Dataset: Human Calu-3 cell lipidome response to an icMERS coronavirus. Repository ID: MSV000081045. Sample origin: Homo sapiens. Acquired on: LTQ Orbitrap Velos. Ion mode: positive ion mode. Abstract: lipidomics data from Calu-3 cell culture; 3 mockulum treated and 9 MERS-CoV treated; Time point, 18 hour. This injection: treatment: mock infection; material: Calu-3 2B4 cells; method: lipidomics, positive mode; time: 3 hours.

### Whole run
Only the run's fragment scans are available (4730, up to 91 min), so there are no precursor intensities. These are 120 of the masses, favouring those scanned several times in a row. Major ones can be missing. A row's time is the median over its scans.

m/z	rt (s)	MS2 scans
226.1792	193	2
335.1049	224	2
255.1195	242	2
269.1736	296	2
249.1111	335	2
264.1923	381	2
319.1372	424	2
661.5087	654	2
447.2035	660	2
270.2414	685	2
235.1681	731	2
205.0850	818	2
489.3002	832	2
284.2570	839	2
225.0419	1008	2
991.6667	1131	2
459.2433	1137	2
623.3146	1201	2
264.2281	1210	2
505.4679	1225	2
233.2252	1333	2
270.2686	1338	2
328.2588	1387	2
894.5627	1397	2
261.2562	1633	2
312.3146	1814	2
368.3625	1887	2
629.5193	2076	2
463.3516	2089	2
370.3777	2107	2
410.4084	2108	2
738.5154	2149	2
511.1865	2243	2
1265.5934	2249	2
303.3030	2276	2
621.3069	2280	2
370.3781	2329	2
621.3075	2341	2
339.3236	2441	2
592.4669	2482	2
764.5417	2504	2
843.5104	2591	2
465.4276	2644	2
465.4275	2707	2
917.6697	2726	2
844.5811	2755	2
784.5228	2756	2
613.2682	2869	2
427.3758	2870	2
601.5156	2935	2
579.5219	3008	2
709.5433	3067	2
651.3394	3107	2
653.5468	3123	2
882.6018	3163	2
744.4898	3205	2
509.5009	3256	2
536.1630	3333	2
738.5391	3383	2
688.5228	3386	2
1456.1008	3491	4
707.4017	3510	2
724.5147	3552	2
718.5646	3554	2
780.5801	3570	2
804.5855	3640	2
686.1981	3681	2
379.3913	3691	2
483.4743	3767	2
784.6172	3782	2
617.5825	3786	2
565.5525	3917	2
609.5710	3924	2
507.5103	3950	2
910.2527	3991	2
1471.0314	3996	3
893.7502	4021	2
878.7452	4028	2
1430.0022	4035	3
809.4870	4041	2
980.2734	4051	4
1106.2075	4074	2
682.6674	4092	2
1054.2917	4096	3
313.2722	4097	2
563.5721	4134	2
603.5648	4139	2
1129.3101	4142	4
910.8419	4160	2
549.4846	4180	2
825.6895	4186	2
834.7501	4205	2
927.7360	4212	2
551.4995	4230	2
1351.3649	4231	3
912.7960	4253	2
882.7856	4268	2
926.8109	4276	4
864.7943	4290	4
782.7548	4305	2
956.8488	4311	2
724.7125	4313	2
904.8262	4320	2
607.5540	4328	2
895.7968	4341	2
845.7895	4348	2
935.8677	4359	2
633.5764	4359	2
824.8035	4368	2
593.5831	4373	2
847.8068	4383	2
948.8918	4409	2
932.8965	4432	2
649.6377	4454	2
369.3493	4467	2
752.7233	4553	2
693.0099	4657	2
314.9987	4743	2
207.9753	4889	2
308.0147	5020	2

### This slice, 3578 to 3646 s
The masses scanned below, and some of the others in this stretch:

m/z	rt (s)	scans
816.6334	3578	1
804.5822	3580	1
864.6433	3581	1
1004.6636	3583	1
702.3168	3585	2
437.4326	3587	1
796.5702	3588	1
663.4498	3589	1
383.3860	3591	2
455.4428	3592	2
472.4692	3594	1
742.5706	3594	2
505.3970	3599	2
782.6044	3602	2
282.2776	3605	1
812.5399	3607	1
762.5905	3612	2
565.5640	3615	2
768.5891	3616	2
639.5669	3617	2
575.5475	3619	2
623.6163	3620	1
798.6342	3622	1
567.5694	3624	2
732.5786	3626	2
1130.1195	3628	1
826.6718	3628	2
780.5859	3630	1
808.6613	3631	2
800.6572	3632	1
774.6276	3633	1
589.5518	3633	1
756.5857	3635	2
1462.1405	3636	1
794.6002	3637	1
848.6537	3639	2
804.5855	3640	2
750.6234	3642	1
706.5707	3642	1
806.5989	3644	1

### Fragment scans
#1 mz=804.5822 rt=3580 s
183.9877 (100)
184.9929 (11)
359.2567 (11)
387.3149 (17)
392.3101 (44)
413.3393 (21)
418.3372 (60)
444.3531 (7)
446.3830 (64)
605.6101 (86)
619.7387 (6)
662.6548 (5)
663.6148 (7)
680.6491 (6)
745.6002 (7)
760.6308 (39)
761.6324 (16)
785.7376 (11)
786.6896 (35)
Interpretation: Tentative composition C47H83NO7P+. A better scan would help confirm this.

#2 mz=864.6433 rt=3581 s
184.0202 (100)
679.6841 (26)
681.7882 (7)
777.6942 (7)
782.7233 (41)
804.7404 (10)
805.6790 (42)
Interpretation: Tentative composition C50H91NO8P+.

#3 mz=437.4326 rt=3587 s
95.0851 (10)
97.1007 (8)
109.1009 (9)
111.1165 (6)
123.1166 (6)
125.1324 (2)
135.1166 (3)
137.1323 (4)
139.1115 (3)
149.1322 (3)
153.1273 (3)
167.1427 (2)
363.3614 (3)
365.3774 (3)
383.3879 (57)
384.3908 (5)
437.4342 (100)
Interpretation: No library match. Formula candidates: C29H57O2+, score 0.85. Under C29H57O2+: fragments: 383.3879 C25H51O2+, 365.3774 C25H49O+, 363.3614 C25H47O+, 167.1427 C11H19O+, 153.1273 C10H17O+, 149.1322 C11H17+, 139.1115 C9H15O+, 137.1323 C10H17+, 135.1166 C10H15+, 125.1324 C9H17+, 123.1166 C9H15+, 111.1165 C8H15+, 109.1009 C8H13+, 97.1007 C7H13+, 95.0851 C7H11+.

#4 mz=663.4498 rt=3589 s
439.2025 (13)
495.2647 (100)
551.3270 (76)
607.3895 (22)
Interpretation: Likely Tris(2,4-di-tert-butylphenyl)phosphate, CC(C)(C)c1ccc(OP(=O)(Oc2ccc(C(C)(C)C)cc2C(C)(C)C)Oc2ccc(C(C)(C)C)cc2C(C)(C)C)c(C(C)(C)C)c1 or a close isomer (C42H63O4P, [M+H]+). Likely class: Organic phosphoric acids and derivatives.
Assigned peaks:
  439.2025 C26H32O4P+
  495.2647 C30H40O4P+ (loss of C12H24)
  551.3270 C34H48O4P+ (loss of C8H16)
  607.3895 C38H56O4P+ (loss of C4H8)
Possible structures for C42H63O4P [M+H]+ (probability):
  Tris(2,4-di-tert-butylphenyl)phosphate, CC(C)(C)c1ccc(OP(=O)(Oc2ccc(C(C)(C)C)cc2C(C)(C)C)Oc2ccc(C(C)(C)C)cc2C(C)(C)C)c(C(C)(C)C)c1, p=0.40
  tris(3,5-ditert-butylphenyl) phosphate, CC(C)(C)c1cc(OP(=O)(Oc2cc(C(C)(C)C)cc(C(C)(C)C)c2)Oc2cc(C(C)(C)C)cc(C(C)(C)C)c2)cc(C(C)(C)C)c1, p=0.04
  not listed, p=0.56

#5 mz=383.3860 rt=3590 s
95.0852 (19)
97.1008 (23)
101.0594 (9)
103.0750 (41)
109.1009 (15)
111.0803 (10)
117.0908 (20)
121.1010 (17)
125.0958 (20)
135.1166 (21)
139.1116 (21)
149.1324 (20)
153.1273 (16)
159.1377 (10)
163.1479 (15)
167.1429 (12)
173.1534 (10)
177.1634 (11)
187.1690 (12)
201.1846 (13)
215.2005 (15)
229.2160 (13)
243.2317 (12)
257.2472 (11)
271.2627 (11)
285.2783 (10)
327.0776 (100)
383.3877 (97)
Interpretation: C25H51O2+; most likely C25H50O2 as [M+H]+. No structure assigned.
Assigned peaks:
  95.0852 C7H11+
  97.1008 C7H13+
  101.0594 C5H9O2+
  103.0750 C5H11O2+
  109.1009 C8H13+
  111.0803 C7H11O+
  117.0908 C6H13O2+
  121.1010 C9H13+
  125.0958 C8H13O+
  135.1166 C10H15+
  139.1116 C9H15O+
  149.1324 C11H17+
  153.1273 C10H17O+
  159.1377 C9H19O2+
  163.1479 C12H19+
  167.1429 C11H19O+
  173.1534 C10H21O2+
  177.1634 C13H21+
  187.1690 C11H23O2+ (loss of C14H28)
  201.1846 C12H25O2+ (loss of C13H26)
  215.2005 C13H27O2+ (loss of C12H24)
  229.2160 C14H29O2+ (loss of C11H22)
  243.2317 C15H31O2+ (loss of C10H20)
  257.2472 C16H33O2+ (loss of C9H18)
  271.2627 C17H35O2+ (loss of C8H16)
  285.2783 C18H37O2+ (loss of C7H14)
  383.3877 C25H51O2+ (precursor)
Possible structures for C25H50O2 [M+H]+ (probability):
  Methyl tetracosanoate, CCCCCCCCCCCCCCCCCCCCCCCC(=O)OC, p=0.38
  not listed, p=0.62

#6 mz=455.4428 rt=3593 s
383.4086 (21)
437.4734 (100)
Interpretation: Tentative composition C29H59O3+. A better scan would help confirm this. Much of the strong signal is not assigned to this ion.

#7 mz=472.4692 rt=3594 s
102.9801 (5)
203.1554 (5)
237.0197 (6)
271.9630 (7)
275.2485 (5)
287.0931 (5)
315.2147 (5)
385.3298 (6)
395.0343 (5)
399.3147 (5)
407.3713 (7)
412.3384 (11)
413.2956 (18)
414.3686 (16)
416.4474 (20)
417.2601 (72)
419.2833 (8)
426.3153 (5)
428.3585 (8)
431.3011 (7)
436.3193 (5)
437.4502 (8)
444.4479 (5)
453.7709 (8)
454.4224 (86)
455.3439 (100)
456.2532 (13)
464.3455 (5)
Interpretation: Tentative composition C29H62NO3+. A better scan would help confirm this. Much of the strong signal is not assigned to this ion.

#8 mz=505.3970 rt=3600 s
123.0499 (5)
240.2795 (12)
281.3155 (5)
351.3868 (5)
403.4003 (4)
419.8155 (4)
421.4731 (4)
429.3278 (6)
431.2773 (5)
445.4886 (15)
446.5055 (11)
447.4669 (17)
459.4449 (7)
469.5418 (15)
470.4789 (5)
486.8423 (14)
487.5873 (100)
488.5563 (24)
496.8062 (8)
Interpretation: Tentative composition C30H53N2O4+. A better scan would help confirm this.

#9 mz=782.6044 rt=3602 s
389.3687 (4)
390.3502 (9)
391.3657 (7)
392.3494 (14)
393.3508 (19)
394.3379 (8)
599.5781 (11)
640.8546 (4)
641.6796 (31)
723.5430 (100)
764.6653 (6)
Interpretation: Tentative composition C45H85NO7P+. A better scan would help confirm this. Much of the strong signal is not assigned to this ion.

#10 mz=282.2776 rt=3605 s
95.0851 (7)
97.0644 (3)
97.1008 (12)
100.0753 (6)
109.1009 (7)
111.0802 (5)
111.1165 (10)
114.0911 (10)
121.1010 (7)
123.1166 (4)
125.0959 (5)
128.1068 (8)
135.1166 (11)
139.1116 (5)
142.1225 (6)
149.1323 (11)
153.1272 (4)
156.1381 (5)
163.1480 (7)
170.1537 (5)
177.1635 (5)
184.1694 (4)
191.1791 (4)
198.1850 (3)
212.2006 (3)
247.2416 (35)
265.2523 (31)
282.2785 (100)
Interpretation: Tentatively the lipid FA 18:1 amide (C18H35NO, [M+H]+).
Assigned peaks:
  95.0851 C7H11+ (loss of C11H25NO)
  97.0644 C6H9O+ (loss of C12H27N)
  97.1008 C7H13+ (loss of C11H23NO)
  100.0753 C5H10NO+ (loss of C13H26)
  109.1009 C8H13+ (loss of C10H23NO)
  111.0802 C7H11O+ (loss of C11H25N)
  111.1165 C8H15+ (loss of C10H21NO)
  114.0911 C6H12NO+ (loss of C12H24)
  121.1010 C9H13+
  123.1166 C9H15+ (loss of C9H21NO)
  125.0959 C8H13O+ (loss of C10H23N)
  128.1068 C7H14NO+ (loss of C11H22)
  135.1166 C10H15+
  139.1116 C9H15O+ (loss of C9H21N)
  142.1225 C8H16NO+ (loss of C10H20)
  149.1323 C11H17+
  153.1272 C10H17O+ (loss of C8H19N)
  156.1381 C9H18NO+ (loss of C9H18)
  170.1537 C10H20NO+ (loss of C8H16)
  184.1694 C11H22NO+ (loss of C7H14)
  198.1850 C12H24NO+ (loss of C6H12)
  212.2006 C13H26NO+ (loss of C5H10)
  247.2416 C18H31+ (loss of H2O + NH3)
  265.2523 C18H33O+ (loss of NH3)
  282.2785 C18H36NO+ (precursor)

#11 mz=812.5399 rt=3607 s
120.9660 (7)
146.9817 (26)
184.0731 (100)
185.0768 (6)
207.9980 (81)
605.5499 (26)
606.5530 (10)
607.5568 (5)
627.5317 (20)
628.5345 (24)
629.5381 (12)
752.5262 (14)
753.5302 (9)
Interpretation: Probably PS 38:4, C44H78NO10P, as [M+H]+.
Assigned peaks:
  184.0731 C5H15NO4P+
  605.5499 C39H73O4+
  627.5317 C41H71O4+ (loss of C3H8NO6P)

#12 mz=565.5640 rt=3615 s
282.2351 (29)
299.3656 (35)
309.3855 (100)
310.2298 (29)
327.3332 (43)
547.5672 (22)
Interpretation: The ion is C36H73N2O2+. A better scan would help confirm this. Much of the strong signal is not assigned to this ion.

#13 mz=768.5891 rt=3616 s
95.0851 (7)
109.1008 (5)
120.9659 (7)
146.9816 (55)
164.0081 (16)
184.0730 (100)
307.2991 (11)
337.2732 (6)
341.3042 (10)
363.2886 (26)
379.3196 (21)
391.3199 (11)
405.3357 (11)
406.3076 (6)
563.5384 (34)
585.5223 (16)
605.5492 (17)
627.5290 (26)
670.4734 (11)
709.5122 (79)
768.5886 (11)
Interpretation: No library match. No confident formula. Fragments with one fitting formula: 109.1008 C8H13+, 95.0851 C7H11+.

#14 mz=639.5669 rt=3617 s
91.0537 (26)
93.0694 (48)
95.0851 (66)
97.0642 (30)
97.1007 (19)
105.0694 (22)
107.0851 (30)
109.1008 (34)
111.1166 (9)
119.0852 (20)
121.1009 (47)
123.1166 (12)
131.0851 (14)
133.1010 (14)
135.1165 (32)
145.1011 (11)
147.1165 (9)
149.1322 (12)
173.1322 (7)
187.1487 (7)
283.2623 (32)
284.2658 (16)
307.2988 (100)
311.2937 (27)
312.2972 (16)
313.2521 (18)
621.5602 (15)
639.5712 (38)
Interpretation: Tentative composition C43H75O3+.
Assigned peaks:
  91.0537 C7H7+
  93.0694 C7H9+
  95.0851 C7H11+
  97.0642 C6H9O+
  97.1007 C7H13+
  105.0694 C8H9+
  107.0851 C8H11+
  109.1008 C8H13+
  111.1166 C8H15+
  119.0852 C9H11+
  121.1009 C9H13+
  123.1166 C9H15+
  131.0851 C10H11+
  133.1010 C10H13+
  135.1165 C10H15+
  145.1011 C11H13+
  147.1165 C11H15+
  149.1322 C11H17+
  173.1322 C13H17+
  187.1487 C14H19+
  283.2623 C18H35O2+
  307.2988 C21H39O+
  311.2937 C20H39O2+
  313.2521 C22H33O+
  621.5602 C43H73O2+ (loss of H2O)
  639.5712 C43H75O3+ (precursor)

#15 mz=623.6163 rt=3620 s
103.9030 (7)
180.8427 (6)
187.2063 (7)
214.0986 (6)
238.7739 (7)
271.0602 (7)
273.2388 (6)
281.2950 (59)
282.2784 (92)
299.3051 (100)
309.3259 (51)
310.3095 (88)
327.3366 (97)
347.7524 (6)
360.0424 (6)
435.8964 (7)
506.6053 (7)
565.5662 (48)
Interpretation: Tentative composition C38H79N4O2+. A better scan would help confirm this.
Assigned peaks:
  187.2063 C12H27O+
  281.2950 C18H37N2+
  282.2784 C18H36NO+
  299.3051 C18H39N2O+
  309.3259 C20H41N2+
  310.3095 C20H40NO+
  327.3366 C20H43N2O+
  565.5662 C36H73N2O2+ (loss of C2H6N2)
Possible structures for C38H78N4O2 [M+H]+ (probability):
  CCCCCCCCCCCCCCCC(=O)NCCNCCNCCNC(=O)CCCCCCCCCCCCCCC, p=0.27
  not listed, p=0.73

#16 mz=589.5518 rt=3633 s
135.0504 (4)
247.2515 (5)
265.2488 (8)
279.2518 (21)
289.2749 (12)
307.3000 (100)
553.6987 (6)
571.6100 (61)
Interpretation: C39H73O3+; most likely C39H72O3 as [M+H]+. No structure assigned. A better scan would help confirm this.
Assigned peaks:
  307.3000 C21H39O+

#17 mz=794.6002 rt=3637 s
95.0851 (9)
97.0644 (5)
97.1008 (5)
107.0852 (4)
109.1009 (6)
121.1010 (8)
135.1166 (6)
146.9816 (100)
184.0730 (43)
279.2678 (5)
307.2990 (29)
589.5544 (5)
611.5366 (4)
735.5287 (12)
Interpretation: Tentatively the lipid PC O-36:2 (C44H86NO7P, [M+Na]+).
Assigned peaks:
  95.0851 C7H11+
  97.0644 C6H9O+
  97.1008 C7H13+
  107.0852 C8H11+
  109.1009 C8H13+
  121.1010 C9H13+
  135.1166 C10H15+
  146.9816 C2H5NaO4P+
  279.2678 C19H35O+
  307.2990 C21H39O+
  735.5287 C41H77NaO7P+ (loss of C3H9N)

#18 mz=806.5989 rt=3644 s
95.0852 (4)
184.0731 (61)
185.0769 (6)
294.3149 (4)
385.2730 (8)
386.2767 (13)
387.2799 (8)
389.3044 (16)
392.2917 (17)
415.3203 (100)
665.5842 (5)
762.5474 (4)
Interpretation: Tentative composition C47H85NO7P+.
Assigned peaks:
  95.0852 C7H11+
  184.0731 C5H15NO4P+
  294.3149 C20H40N+
  385.2730 C25H37O3+
  389.3044 C25H41O3+
  392.2917 C20H43NO4P+
  415.3203 C27H43O3+

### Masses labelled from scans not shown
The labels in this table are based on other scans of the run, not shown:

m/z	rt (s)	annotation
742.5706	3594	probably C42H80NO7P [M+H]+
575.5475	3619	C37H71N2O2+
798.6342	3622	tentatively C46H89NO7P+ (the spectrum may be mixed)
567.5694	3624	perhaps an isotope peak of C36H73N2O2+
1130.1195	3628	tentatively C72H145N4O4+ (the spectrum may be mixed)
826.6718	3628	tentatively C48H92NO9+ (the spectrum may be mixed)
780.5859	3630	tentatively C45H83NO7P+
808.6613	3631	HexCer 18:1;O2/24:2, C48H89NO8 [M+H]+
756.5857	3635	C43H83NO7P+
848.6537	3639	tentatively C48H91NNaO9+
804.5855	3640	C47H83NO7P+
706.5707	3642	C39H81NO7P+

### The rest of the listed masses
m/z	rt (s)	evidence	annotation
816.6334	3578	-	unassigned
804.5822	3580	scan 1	tentatively C47H83NO7P+
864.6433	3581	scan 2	tentatively C50H91NO8P+
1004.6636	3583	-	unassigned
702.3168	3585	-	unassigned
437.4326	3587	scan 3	unassigned
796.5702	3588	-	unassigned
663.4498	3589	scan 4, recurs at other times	likely Tris(2,4-di-tert-butylphenyl)phosphate or an isomer, C42H63O4P [M+H]+, usually a lab contaminant (perhaps background, or a peak's tail)
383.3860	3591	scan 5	probably C25H50O2 [M+H]+
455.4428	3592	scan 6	tentatively C29H59O3+ (the spectrum may be mixed)
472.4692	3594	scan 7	tentatively C29H62NO3+ (the spectrum may be mixed)
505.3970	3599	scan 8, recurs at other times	tentatively C30H53N2O4+ (perhaps background, or a peak's tail)
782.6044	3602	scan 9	tentatively C45H85NO7P+ (the spectrum may be mixed)
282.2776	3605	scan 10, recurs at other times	tentatively FA 18:1 amide, C18H35NO [M+H]+, usually a lab contaminant (perhaps background, or a peak's tail)
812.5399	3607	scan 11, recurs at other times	likely PS 38:4, C44H78NO10P [M+H]+ (perhaps background, or a peak's tail)
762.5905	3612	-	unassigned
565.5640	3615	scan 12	probably C36H73N2O2+ (the spectrum may be mixed)
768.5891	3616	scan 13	unassigned
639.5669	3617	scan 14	tentatively C43H75O3+
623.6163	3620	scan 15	tentatively C38H79N4O2+
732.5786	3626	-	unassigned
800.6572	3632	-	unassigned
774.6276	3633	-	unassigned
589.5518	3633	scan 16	probably C39H72O3 [M+H]+
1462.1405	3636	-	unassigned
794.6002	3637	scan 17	tentatively PC O-36:2, C44H86NO7P [M+Na]+
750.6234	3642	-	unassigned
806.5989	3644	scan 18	tentatively C47H85NO7P+